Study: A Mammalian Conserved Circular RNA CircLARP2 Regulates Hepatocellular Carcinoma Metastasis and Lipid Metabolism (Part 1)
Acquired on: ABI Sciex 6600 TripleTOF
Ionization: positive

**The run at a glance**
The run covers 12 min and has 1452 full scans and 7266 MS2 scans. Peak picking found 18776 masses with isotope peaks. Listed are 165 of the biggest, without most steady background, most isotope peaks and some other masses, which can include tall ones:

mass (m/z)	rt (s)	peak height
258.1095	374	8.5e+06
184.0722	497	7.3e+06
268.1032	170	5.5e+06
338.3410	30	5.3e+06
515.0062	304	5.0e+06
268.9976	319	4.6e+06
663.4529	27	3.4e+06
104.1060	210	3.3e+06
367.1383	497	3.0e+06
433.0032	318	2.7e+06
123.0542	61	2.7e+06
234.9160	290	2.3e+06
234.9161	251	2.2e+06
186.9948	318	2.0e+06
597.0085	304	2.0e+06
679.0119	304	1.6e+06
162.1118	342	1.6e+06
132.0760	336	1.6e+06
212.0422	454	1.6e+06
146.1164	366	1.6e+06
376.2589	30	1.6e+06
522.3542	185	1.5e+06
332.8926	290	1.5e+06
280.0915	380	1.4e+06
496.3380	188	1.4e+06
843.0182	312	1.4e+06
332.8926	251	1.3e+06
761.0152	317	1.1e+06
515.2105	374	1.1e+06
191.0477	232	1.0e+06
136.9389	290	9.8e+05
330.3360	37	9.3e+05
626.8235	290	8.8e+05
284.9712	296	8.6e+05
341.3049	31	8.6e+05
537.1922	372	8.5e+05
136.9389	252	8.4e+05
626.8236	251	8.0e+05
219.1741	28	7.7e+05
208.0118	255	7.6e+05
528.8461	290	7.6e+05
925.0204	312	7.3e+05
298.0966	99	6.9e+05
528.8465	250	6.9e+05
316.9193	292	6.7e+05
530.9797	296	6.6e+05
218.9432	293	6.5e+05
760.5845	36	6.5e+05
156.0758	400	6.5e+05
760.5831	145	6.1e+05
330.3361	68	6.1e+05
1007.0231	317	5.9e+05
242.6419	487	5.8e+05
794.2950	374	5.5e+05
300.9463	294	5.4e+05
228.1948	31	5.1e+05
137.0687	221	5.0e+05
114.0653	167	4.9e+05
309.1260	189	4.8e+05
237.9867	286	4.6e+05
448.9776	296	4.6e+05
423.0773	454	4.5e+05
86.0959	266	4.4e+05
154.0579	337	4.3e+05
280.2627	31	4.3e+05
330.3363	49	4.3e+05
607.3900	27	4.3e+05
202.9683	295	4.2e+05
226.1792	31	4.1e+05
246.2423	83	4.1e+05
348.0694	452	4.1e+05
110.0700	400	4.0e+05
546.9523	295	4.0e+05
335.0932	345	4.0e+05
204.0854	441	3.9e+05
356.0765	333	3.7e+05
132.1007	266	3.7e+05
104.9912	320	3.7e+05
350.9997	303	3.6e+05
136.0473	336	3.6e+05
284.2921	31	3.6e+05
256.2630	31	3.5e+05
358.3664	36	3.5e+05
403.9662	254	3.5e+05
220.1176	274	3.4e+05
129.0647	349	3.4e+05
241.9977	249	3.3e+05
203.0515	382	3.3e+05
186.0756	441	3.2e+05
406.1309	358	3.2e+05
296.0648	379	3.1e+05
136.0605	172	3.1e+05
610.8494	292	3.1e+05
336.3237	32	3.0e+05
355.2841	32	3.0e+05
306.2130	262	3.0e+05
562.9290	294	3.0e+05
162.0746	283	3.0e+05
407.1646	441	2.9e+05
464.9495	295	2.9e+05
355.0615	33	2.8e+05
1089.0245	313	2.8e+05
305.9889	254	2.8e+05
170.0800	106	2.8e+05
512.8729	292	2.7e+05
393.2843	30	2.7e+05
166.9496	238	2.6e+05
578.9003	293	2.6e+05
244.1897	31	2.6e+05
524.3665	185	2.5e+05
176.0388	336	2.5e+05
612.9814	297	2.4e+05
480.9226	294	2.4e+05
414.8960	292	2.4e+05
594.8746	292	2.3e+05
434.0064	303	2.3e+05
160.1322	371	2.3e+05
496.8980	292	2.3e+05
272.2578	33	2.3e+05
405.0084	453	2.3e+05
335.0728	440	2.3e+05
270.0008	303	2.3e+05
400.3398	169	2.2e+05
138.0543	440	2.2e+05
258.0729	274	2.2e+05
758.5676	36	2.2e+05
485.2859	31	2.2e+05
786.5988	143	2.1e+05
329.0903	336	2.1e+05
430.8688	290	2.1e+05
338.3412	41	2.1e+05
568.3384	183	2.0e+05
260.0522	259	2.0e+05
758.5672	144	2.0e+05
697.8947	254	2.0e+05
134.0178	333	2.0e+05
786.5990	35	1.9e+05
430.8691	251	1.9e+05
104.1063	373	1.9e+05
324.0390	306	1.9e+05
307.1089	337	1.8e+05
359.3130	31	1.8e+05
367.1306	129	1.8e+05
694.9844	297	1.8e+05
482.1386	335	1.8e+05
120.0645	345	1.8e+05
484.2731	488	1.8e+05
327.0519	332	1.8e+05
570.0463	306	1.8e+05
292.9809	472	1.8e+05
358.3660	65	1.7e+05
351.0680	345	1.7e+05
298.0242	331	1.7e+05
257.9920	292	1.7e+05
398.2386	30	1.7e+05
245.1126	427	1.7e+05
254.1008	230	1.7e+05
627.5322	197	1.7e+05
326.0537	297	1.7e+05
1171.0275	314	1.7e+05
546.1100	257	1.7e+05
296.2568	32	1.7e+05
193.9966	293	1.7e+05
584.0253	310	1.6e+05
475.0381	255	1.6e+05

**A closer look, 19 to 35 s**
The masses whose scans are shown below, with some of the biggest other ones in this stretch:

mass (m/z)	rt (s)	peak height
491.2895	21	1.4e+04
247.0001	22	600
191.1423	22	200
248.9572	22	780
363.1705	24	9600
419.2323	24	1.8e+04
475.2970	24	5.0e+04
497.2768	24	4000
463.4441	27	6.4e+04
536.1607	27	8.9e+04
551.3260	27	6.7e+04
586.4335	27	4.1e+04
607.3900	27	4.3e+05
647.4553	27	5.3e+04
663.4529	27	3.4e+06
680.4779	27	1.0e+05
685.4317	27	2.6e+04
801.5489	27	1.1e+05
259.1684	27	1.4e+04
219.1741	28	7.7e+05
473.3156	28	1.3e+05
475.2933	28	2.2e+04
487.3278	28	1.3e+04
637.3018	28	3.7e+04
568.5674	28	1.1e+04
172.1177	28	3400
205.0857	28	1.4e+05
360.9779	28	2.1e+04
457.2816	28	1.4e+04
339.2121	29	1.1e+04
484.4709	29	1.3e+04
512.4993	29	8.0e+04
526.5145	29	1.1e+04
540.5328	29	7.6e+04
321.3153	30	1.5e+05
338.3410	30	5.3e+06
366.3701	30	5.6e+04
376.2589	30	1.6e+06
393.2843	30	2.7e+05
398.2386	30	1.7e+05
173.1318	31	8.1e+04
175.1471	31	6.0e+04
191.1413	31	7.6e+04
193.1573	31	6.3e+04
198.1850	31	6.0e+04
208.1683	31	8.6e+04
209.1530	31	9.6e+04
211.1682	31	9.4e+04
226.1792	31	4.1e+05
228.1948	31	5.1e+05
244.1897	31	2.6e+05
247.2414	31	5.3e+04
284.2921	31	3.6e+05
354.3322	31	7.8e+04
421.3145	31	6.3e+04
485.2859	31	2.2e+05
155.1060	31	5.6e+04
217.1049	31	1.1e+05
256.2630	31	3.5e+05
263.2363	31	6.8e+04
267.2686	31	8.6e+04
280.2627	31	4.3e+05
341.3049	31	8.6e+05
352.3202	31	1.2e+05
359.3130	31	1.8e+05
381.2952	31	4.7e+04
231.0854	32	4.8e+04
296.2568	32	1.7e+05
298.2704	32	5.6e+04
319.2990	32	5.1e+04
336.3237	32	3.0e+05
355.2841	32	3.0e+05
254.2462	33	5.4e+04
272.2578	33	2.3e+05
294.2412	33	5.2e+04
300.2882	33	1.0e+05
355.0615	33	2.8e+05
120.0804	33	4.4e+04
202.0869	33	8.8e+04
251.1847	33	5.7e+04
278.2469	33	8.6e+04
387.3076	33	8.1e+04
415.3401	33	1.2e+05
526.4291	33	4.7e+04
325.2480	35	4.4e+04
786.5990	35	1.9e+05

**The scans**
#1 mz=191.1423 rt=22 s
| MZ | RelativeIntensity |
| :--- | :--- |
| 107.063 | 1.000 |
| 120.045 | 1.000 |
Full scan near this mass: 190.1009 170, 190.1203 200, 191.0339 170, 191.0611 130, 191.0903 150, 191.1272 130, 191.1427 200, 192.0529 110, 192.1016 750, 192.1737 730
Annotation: Tentative composition C13H19O+. This ion alone may not settle the call. Some main peaks are unassigned, so the spectrum may be mixed. The spectrum may be mixed.

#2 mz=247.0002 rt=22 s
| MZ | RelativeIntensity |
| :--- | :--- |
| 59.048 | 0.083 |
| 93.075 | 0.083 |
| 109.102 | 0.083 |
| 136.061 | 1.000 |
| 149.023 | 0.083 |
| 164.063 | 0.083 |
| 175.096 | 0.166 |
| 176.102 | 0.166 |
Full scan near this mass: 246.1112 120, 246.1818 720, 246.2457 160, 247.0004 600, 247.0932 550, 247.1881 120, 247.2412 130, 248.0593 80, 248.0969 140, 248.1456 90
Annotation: No annotation. The spectrum may be mixed.

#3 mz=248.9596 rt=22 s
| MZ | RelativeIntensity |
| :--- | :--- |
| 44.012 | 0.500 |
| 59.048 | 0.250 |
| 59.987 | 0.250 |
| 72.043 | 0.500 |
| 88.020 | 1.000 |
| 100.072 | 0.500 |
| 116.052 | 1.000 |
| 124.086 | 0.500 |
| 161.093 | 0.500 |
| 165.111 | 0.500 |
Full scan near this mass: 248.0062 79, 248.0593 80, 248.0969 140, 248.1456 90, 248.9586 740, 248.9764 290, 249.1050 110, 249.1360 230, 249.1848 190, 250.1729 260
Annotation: Not annotated. The spectrum may be mixed.

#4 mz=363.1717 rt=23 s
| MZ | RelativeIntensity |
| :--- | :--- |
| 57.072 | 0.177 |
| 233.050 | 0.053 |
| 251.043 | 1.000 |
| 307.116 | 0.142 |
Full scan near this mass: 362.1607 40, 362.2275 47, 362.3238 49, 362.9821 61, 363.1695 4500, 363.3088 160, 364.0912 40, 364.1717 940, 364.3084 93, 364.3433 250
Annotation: The ion is C20H28O4P+. A better scan would help confirm this. Some main peaks are unassigned, so the spectrum may be mixed.

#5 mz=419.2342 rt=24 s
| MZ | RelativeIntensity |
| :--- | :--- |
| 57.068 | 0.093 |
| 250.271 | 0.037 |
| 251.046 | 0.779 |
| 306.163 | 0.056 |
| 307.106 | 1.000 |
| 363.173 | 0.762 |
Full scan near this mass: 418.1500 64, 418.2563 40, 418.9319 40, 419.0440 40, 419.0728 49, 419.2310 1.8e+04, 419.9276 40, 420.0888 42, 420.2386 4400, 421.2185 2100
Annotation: The ion is C24H36O4P+. Possibly formed in the source.
Peak formulas, by exact mass:
251.046: C12H12O4P+
363.173: C20H28O4P+ (C4H8 lost)

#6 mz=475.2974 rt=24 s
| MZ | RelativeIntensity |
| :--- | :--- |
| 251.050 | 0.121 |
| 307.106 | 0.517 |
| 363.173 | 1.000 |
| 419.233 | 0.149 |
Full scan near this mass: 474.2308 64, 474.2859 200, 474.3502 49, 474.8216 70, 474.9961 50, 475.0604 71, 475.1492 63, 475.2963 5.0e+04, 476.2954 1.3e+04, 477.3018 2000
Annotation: Tentatively bis(2,4-ditert-butylphenyl) hydrogen phosphate, CC(C)(C)c1ccc(OP(=O)(O)Oc2ccc(C(C)(C)C)cc2C(C)(C)C)c(C(C)(C)C)c1 (C28H43O4P, [M+H]+).
Peak formulas, by exact mass:
363.173: C20H28O4P+
419.233: C24H36O4P+ (C4H8 lost)
Ranked candidates for C28H43O4P [M+H]+:
bis(2,4-ditert-butylphenyl) hydrogen phosphate, CC(C)(C)c1ccc(OP(=O)(O)Oc2ccc(C(C)(C)C)cc2C(C)(C)C)c(C(C)(C)C)c1 (0.59)
not listed (0.41)

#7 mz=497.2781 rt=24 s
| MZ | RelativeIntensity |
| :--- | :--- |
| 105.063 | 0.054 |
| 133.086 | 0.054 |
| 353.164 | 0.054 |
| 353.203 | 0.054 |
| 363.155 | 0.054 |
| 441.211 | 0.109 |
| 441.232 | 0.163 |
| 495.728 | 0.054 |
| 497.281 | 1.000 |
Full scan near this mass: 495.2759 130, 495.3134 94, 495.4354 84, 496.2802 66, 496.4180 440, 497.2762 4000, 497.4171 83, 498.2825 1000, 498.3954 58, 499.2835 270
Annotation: Comes out with scan 6, and the two masses fit one molecule, C28H43O4P, as [M+H]+ there and [M+Na]+ here. The ion is then C28H43NaO4P+.

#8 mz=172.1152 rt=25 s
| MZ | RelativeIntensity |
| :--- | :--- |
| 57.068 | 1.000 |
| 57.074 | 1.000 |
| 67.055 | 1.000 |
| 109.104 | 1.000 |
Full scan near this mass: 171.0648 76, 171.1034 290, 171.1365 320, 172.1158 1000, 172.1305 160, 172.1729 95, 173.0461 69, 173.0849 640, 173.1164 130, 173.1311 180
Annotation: Tentative composition C9H18NS+.

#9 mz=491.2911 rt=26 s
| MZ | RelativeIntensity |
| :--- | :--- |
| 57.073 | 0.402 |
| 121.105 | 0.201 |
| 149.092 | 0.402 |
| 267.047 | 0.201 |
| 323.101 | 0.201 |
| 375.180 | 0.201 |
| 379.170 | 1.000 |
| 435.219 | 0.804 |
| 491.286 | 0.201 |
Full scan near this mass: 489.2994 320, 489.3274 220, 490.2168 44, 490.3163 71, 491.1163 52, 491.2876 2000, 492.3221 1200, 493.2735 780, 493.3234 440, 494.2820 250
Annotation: The ion is C28H44O5P+. A better scan would help confirm this. Some main peaks are unassigned, so the spectrum may be mixed.

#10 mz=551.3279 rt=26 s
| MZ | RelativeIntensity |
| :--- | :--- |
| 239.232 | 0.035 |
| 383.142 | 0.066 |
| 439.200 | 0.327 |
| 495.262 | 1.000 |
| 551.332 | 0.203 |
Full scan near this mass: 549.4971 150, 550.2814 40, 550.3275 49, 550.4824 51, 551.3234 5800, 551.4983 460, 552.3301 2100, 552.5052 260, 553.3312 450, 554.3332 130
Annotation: Tentatively bis(2,4-ditert-butylphenyl) phenyl phosphate, CC(C)(C)c1ccc(OP(=O)(Oc2ccccc2)Oc2ccc(C(C)(C)C)cc2C(C)(C)C)c(C(C)(C)C)c1 (C34H47O4P, [M+H]+).
Peak formulas, by exact mass:
383.142: C22H24O4P+
439.200: C26H32O4P+
495.262: C30H40O4P+ (C4H8 lost)
551.332: precursor
Ranked candidates for C34H47O4P [M+H]+:
bis(2,4-ditert-butylphenyl) phenyl phosphate, CC(C)(C)c1ccc(OP(=O)(Oc2ccccc2)Oc2ccc(C(C)(C)C)cc2C(C)(C)C)c(C(C)(C)C)c1 (0.52)
not listed (0.48)

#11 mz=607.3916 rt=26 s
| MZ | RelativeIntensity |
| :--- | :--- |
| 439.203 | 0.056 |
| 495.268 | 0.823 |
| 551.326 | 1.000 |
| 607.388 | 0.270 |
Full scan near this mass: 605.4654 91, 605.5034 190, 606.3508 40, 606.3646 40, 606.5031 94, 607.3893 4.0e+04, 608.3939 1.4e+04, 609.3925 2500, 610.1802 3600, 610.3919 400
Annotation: Tentative composition C38H56O4P+.
Peak formulas, by exact mass:
439.203: C26H32O4P+
495.268: C30H40O4P+
551.326: C34H48O4P+ (C4H8 lost)
607.388: precursor
Ranked candidates for C38H55O4P [M+H]+:
CC(C)(C)c1ccc(OP(=O)(Oc2ccc(C(C)(C)C)cc2C(C)(C)C)Oc2ccc(C(C)(C)C)cc2C(C)(C)C)cc1 (in silico) (0.14)
not listed (0.86)

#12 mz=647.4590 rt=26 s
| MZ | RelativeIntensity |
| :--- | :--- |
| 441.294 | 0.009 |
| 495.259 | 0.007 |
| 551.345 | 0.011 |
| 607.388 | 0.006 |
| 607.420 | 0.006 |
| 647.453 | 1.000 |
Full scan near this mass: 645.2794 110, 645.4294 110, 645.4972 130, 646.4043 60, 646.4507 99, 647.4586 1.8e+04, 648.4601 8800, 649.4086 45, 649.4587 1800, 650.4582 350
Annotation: Tentative composition C42H64O3P+.

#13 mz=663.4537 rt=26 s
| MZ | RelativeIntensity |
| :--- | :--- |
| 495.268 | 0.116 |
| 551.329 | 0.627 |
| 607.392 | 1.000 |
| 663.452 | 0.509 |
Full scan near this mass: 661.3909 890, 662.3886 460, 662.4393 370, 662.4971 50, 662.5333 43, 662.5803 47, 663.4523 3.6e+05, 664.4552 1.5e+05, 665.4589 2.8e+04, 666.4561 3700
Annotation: [M+H]+ of C42H63O4P, probably Tris(2,4-di-tert-butylphenyl)phosphate, CC(C)(C)c1ccc(OP(=O)(Oc2ccc(C(C)(C)C)cc2C(C)(C)C)Oc2ccc(C(C)(C)C)cc2C(C)(C)C)c(C(C)(C)C)c1. Likely class: Organic phosphoric acids and derivatives.
Peak formulas, by exact mass:
495.268: C30H40O4P+
551.329: C34H48O4P+
607.392: C38H56O4P+ (C4H8 lost)
663.452: precursor
Ranked candidates for C42H63O4P [M+H]+:
Tris(2,4-di-tert-butylphenyl)phosphate, CC(C)(C)c1ccc(OP(=O)(Oc2ccc(C(C)(C)C)cc2C(C)(C)C)Oc2ccc(C(C)(C)C)cc2C(C)(C)C)c(C(C)(C)C)c1 (0.78)
not listed (0.22)

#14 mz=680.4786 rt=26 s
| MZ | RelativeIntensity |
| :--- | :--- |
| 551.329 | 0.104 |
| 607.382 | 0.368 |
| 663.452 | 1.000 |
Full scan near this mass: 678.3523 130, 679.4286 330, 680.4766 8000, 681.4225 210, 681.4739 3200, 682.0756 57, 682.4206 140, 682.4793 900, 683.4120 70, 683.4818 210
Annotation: Comes out with scan 13, and the two masses fit one molecule, C42H63O4P, as [M+H]+ there and [M+NH4]+ here. [M+NH4]+ of C42H63O4P, probably Tris(2,4-di-tert-butylphenyl)phosphate, CC(C)(C)c1ccc(OP(=O)(Oc2ccc(C(C)(C)C)cc2C(C)(C)C)Oc2ccc(C(C)(C)C)cc2C(C)(C)C)c(C(C)(C)C)c1.
Peak formulas, by exact mass:
551.329: C34H48O4P+
663.452: C42H64O4P+ (NH3 lost)
Ranked candidates for C42H63O4P [M+NH4]+:
Tris(2,4-di-tert-butylphenyl)phosphate, CC(C)(C)c1ccc(OP(=O)(Oc2ccc(C(C)(C)C)cc2C(C)(C)C)Oc2ccc(C(C)(C)C)cc2C(C)(C)C)c(C(C)(C)C)c1 (0.72)
tris(3,5-ditert-butylphenyl) phosphate, CC(C)(C)c1cc(OP(=O)(Oc2cc(C(C)(C)C)cc(C(C)(C)C)c2)Oc2cc(C(C)(C)C)cc(C(C)(C)C)c2)cc(C(C)(C)C)c1 (0.04)
not listed (0.24)

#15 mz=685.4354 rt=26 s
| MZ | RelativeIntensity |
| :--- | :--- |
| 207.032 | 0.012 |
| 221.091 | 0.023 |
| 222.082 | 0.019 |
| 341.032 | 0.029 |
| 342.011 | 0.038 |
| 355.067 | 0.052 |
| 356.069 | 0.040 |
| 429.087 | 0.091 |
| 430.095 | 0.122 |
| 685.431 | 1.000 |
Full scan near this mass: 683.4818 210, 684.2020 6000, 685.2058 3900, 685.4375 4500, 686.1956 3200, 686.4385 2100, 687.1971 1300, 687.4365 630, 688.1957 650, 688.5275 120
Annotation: Appears at about the same time as scan 13, and the two masses fit one molecule, C42H63O4P, as [M+H]+ there and [M+Na]+ here. The ion is then C42H63NaO4P+.

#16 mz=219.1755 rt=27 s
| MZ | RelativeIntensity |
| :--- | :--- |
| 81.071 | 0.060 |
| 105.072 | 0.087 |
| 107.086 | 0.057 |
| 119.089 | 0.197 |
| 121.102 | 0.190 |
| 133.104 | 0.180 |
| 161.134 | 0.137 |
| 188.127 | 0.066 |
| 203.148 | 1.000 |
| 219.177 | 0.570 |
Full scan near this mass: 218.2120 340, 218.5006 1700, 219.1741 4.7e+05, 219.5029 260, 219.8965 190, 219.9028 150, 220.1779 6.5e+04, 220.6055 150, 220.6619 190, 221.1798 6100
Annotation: Small ions: 121.102 C9H13+, 107.086 C8H11+, 81.071 C6H9+.

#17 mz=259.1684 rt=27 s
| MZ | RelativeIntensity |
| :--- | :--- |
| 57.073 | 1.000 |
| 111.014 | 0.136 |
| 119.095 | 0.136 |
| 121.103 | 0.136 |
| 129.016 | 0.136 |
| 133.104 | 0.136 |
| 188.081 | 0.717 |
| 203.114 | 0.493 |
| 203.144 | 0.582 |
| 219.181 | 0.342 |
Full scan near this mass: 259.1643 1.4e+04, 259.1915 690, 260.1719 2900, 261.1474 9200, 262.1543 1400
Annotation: Unknown.

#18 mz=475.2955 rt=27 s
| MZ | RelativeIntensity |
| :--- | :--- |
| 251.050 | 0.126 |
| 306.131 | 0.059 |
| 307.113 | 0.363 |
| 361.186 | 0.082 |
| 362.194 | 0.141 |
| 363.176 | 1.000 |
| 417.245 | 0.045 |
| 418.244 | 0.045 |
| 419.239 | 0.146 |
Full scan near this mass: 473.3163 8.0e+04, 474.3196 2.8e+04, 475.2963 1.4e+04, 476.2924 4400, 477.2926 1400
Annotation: The ion is C28H44O4P+. A better scan would help confirm this. Some main peaks are unassigned, so the spectrum may be mixed.

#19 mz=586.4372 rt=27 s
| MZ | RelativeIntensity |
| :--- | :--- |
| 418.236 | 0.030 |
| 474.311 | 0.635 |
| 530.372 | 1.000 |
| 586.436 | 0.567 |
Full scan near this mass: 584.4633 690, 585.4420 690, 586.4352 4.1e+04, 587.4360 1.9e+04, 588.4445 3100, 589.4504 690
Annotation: Neutral losses: C4H8 to 530.372. Candidate ion formulas, none certain: C36H61NO3P+ 0.10.

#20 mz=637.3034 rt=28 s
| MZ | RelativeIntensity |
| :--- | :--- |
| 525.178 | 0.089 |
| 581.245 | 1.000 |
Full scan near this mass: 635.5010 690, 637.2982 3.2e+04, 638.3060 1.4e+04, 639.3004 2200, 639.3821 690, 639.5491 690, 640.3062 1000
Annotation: Neutral losses: C4H8 to 581.245. Candidate ion formulas, none certain: C29H49O15+ 0.40.

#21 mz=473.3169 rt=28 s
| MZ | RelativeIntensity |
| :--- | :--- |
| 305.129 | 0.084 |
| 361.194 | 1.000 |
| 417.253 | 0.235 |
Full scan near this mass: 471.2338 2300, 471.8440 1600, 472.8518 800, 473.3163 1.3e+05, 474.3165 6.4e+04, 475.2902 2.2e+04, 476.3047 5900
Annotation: Tentative composition C29H46O3P+.
Peak formulas, by exact mass:
305.129: C17H22O3P+
361.194: C21H30O3P+
417.253: C25H38O3P+ (C4H8 lost)

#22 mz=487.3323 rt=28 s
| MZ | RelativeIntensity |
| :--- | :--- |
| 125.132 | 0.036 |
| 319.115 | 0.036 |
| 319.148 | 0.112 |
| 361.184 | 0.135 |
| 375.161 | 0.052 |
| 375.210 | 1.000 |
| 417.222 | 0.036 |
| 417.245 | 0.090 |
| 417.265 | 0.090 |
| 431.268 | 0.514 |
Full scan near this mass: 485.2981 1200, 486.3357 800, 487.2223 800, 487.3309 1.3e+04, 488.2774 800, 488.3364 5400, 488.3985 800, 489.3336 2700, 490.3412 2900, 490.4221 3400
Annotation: Neutral losses: C4H8 to 431.268. Candidate ion formulas, none certain: C32H43N2O2+ 0.11.

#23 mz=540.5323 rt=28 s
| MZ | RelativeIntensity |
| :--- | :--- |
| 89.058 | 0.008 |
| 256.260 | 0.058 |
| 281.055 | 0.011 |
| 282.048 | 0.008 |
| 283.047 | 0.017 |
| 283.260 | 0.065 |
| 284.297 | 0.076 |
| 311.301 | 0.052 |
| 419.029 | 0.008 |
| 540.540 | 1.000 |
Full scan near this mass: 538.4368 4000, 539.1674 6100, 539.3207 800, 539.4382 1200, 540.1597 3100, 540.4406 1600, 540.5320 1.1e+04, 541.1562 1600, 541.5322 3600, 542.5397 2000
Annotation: The ion is C34H70NO3+. A better scan would help confirm this.

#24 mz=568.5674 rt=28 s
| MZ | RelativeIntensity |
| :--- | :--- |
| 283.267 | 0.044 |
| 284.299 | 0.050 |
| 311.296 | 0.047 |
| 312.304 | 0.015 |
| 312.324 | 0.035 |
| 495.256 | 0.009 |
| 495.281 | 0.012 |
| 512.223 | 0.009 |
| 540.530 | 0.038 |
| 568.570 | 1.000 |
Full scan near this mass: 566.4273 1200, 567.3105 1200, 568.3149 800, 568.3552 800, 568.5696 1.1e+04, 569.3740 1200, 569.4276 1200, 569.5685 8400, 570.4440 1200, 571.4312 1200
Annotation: The ion is C36H74NO3+. A better scan would help confirm this.

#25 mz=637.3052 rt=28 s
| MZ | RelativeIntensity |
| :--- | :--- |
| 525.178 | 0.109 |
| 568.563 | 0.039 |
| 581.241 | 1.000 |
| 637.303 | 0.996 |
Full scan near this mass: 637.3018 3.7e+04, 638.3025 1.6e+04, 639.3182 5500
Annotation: Neutral losses: C4H8 to 581.241. Candidate ion formulas, none certain: C29H49O15+ 0.53. If right, neutral C29H48O15, [M+H]+. If C29H49O15+: peaks explained: 581.241 C25H41O15+, 525.178 C21H33O15+.

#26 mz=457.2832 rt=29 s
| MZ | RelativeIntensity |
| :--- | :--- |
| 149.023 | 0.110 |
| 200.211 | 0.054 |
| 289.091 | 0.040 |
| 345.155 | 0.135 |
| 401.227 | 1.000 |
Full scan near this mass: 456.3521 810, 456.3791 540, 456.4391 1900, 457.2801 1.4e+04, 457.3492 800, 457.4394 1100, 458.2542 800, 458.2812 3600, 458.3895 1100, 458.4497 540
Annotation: Tentative composition C28H42O3P+. A better scan would help confirm this.
Peak formulas, by exact mass:
401.227: C24H34O3P+ (C4H8 lost)
Ranked candidates for C28H41O3P [M+H]+:
CC(C)(C)c1cc(C(C)(C)C)c2op(O)oc3c(C(C)(C)C)cc(C(C)(C)C)cc3c2c1 (0.17)
not listed (0.83)

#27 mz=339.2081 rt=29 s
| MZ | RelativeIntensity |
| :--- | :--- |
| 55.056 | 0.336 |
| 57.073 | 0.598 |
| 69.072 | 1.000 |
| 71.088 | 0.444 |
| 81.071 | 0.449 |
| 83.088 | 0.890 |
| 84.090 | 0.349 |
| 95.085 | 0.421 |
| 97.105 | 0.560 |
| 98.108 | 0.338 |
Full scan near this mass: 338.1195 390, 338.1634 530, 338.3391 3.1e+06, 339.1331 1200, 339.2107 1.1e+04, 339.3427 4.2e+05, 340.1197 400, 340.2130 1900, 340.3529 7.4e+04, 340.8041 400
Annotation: Small ions: 81.071 C6H9+. The spectrum may be mixed.

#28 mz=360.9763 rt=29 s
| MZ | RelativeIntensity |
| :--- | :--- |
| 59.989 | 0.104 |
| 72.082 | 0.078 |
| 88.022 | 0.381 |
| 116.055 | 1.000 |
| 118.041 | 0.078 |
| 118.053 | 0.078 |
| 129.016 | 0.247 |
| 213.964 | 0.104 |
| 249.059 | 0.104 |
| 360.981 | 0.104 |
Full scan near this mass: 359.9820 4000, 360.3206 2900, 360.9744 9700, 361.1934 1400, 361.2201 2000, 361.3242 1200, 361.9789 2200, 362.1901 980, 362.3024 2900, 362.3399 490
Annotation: Small ions: 72.082 C4H10N+.

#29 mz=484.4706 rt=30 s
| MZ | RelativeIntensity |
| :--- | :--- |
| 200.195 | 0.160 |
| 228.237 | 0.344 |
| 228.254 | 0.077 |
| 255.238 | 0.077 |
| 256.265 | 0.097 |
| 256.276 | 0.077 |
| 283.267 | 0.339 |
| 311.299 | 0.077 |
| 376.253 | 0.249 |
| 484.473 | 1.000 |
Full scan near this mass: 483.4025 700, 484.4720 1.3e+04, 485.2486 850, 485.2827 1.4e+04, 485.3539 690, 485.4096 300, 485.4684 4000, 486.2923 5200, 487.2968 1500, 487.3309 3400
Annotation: Tentative composition C30H62NO3+. The call may need more than this one scan. Some main peaks are unassigned, so the spectrum may be mixed.

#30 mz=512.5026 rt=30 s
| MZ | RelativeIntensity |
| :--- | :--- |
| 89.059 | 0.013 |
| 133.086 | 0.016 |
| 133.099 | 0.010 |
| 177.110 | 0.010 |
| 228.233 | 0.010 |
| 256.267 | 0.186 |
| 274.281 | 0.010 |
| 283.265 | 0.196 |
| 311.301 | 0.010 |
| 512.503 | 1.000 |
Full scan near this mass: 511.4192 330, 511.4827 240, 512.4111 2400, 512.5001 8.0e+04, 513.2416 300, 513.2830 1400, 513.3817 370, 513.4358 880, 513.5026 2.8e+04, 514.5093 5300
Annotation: Tentative composition C32H66NO3+. A better scan would help confirm this.
Peak formulas, by exact mass:
228.233: C14H30NO+
283.265: C18H35O2+
512.503: precursor

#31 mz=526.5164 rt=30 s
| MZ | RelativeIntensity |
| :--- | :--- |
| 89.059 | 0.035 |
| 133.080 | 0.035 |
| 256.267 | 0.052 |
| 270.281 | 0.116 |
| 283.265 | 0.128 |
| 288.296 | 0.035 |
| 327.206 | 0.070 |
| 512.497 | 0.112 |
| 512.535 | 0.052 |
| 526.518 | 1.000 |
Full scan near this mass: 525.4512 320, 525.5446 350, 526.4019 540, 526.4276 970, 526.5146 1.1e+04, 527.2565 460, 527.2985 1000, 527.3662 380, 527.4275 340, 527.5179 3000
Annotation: Small ions: 89.059 C4H9O2+.

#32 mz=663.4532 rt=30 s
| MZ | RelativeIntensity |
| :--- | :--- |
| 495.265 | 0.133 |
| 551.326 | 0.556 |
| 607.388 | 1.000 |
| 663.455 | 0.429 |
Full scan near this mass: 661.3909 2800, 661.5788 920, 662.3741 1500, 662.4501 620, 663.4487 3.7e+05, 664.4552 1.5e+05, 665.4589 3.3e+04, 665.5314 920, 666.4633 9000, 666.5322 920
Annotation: [M+H]+ of C42H63O4P, probably Tris(2,4-di-tert-butylphenyl)phosphate, CC(C)(C)c1ccc(OP(=O)(Oc2ccc(C(C)(C)C)cc2C(C)(C)C)Oc2ccc(C(C)(C)C)cc2C(C)(C)C)c(C(C)(C)C)c1. Likely class: Organic phosphoric acids and derivatives.
Peak formulas, by exact mass:
495.265: C30H40O4P+
551.326: C34H48O4P+
607.388: C38H56O4P+ (C4H8 lost)
663.455: precursor
Ranked candidates for C42H63O4P [M+H]+:
Tris(2,4-di-tert-butylphenyl)phosphate, CC(C)(C)c1ccc(OP(=O)(Oc2ccc(C(C)(C)C)cc2C(C)(C)C)Oc2ccc(C(C)(C)C)cc2C(C)(C)C)c(C(C)(C)C)c1 (0.78)
not listed (0.22)

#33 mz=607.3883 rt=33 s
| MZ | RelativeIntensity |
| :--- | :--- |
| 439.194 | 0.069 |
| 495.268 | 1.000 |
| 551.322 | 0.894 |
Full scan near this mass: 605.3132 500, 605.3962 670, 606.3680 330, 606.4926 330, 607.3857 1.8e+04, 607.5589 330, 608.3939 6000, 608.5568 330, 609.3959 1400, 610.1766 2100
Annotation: Comes out with scan 13, which has this ion among its fragments, so it may be a piece broken off in the ion source. From this scan alone: C38H56O4P+; most likely C38H55O4P as [M+H]+. No structure assigned. A better scan would help confirm this.
Peak formulas, by exact mass:
495.268: C30H40O4P+
Ranked candidates for C38H55O4P [M+H]+:
CC(C)(C)c1ccc(OP(=O)(Oc2ccc(C(C)(C)C)cc2C(C)(C)C)Oc2ccc(C(C)(C)C)cc2C(C)(C)C)cc1 (in silico) (0.12)
not listed (0.88)

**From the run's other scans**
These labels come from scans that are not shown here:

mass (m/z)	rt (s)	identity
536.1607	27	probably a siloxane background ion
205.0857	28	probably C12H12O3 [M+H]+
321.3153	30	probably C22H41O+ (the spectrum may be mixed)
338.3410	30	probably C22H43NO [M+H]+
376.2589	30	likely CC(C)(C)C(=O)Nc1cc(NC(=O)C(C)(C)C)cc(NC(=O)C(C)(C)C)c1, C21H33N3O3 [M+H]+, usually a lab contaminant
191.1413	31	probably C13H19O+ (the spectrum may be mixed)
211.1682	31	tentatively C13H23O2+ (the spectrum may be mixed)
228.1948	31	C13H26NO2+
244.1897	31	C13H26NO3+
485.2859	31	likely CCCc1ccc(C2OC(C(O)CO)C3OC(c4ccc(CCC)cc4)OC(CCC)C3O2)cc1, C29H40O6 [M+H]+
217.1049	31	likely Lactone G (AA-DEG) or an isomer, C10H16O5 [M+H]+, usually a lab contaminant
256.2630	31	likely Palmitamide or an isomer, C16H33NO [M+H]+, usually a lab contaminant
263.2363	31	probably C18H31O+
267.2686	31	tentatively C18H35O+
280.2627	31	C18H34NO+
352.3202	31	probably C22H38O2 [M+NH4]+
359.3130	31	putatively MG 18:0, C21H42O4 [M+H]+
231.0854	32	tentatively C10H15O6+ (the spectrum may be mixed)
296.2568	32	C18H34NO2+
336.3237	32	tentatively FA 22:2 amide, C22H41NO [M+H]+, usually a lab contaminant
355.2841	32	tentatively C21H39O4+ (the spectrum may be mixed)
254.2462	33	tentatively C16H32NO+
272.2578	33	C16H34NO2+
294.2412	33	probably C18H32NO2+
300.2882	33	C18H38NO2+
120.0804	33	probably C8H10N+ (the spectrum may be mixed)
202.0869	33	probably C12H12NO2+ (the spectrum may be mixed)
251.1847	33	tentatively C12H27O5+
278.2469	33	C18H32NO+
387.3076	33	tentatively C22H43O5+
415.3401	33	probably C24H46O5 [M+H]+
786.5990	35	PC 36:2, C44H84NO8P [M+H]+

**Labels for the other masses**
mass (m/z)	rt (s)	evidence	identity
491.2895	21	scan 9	probably C28H44O5P+ (the spectrum may be mixed)
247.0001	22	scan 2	unlabelled
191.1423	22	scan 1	tentatively C13H19O+ (the spectrum may be mixed)
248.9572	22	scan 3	unlabelled
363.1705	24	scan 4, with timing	C20H28O4P+, probably an in-source fragment of the molecule that gives 475.2970 (C28H43O4P), usually a lab contaminant
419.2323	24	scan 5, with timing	C24H36O4P+, probably an in-source fragment of the molecule that gives 475.2970 (C28H43O4P), usually a lab contaminant
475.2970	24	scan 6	tentatively bis(2,4-ditert-butylphenyl) hydrogen phosphate, C28H43O4P [M+H]+, usually a lab contaminant
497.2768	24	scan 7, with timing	probably [M+Na]+ of the molecule that gives 475.2970 (C28H43O4P), usually a lab contaminant
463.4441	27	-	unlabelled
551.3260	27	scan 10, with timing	tentatively bis(2,4-ditert-butylphenyl) phenyl phosphate, C34H47O4P [M+H]+, usually a lab contaminant, though it may just be an in-source fragment of the molecule that gives 663.4529 (likely Tris(2,4-di-tert-butylphenyl)phosphate), usually a lab contaminant
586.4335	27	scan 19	unlabelled
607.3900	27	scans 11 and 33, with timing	C38H56O4P+, probably an in-source fragment of the molecule that gives 663.4529 (likely Tris(2,4-di-tert-butylphenyl)phosphate), usually a lab contaminant
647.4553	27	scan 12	tentatively C42H64O3P+
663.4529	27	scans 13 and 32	likely Tris(2,4-di-tert-butylphenyl)phosphate, C42H63O4P [M+H]+, usually a lab contaminant
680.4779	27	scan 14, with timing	probably [M+NH4]+ of the molecule that gives 663.4529 (likely Tris(2,4-di-tert-butylphenyl)phosphate), usually a lab contaminant
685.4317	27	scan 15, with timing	probably [M+Na]+ of the molecule that gives 663.4529 (likely Tris(2,4-di-tert-butylphenyl)phosphate), usually a lab contaminant
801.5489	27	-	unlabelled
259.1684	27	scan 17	unlabelled
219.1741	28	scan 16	unlabelled
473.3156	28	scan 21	tentatively C29H46O3P+
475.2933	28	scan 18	probably C28H44O4P+ (the spectrum may be mixed)
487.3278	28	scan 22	unlabelled
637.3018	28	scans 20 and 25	unlabelled
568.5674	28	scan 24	probably C36H74NO3+
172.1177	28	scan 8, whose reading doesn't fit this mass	unlabelled
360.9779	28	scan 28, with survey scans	probably an isotope peak of 358.9764
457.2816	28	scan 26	tentatively C28H42O3P+
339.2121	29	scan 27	unlabelled
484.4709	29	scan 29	tentatively C30H62NO3+ (the spectrum may be mixed)
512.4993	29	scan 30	tentatively C32H66NO3+
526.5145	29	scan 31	unlabelled
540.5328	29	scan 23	probably C34H70NO3+
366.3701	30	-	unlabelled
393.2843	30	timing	probably [M+NH4]+ of the molecule that gives 376.2589 (C21H33N3O3), usually a lab contaminant
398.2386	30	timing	probably [M+Na]+ of the molecule that gives 376.2589 (C21H33N3O3), usually a lab contaminant
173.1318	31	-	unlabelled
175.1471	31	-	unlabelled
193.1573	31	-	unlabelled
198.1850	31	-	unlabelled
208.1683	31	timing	probably [M+H-2H2O]+ of the molecule that gives 244.1897 (C13H25NO3)
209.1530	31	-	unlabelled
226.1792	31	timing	probably [M+H-H2O]+ of the molecule that gives 244.1897 (C13H25NO3)
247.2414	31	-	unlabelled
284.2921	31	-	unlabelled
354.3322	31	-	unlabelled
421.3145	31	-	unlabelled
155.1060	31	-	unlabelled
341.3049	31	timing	probably [M+H-H2O]+ of the molecule that gives 359.3130 (putatively MG 18:0)
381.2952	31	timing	probably [M+Na]+ of the molecule that gives 359.3130 (putatively MG 18:0)
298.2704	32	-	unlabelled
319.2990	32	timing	probably [M+H-NH3]+ of the molecule that gives 336.3237 (tentatively FA 22:2 amide), usually a lab contaminant
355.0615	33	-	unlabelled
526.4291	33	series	likely a PEG-type polymer or detergent, in a series 44.026 Da apart in neutral mass
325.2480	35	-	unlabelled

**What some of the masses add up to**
- At 24 s, 4 masses probably come from one molecule, tentatively bis(2,4-ditert-butylphenyl) hydrogen phosphate (C28H43O4P), usually a lab contaminant: 475.2970 [M+H]+, 497.2768 [M+Na]+, 363.1705 fragment and 419.2323 fragment.
- At 27 s, 4 masses probably come from one molecule, likely Tris(2,4-di-tert-butylphenyl)phosphate (C42H63O4P), usually a lab contaminant: 663.4529 [M+H]+, 685.4317 [M+Na]+, 680.4779 [M+NH4]+ and 607.3900 fragment.
- At 30 s, 3 masses probably come from one molecule, likely CC(C)(C)C(=O)Nc1cc(NC(=O)C(C)(C)C)cc(NC(=O)C(C)(C)C)c1 (C21H33N3O3), usually a lab contaminant: 376.2589 [M+H]+, 398.2386 [M+Na]+ and 393.2843 [M+NH4]+.
- At 31 s, 3 masses probably come from one molecule, C13H25NO3: 244.1897 [M+H]+, 226.1792 [M+H-H2O]+ and 208.1683 [M+H-2H2O]+.
- At 31 s, 3 masses probably come from one molecule, putatively MG 18:0 (C21H42O4): 359.3130 [M+H]+, 381.2952 [M+Na]+ and 341.3049 [M+H-H2O]+.
- At 32 s, 2 masses probably come from one molecule, tentatively FA 22:2 amide (C22H41NO), usually a lab contaminant: 336.3237 [M+H]+ and 319.2990 [M+H-NH3]+.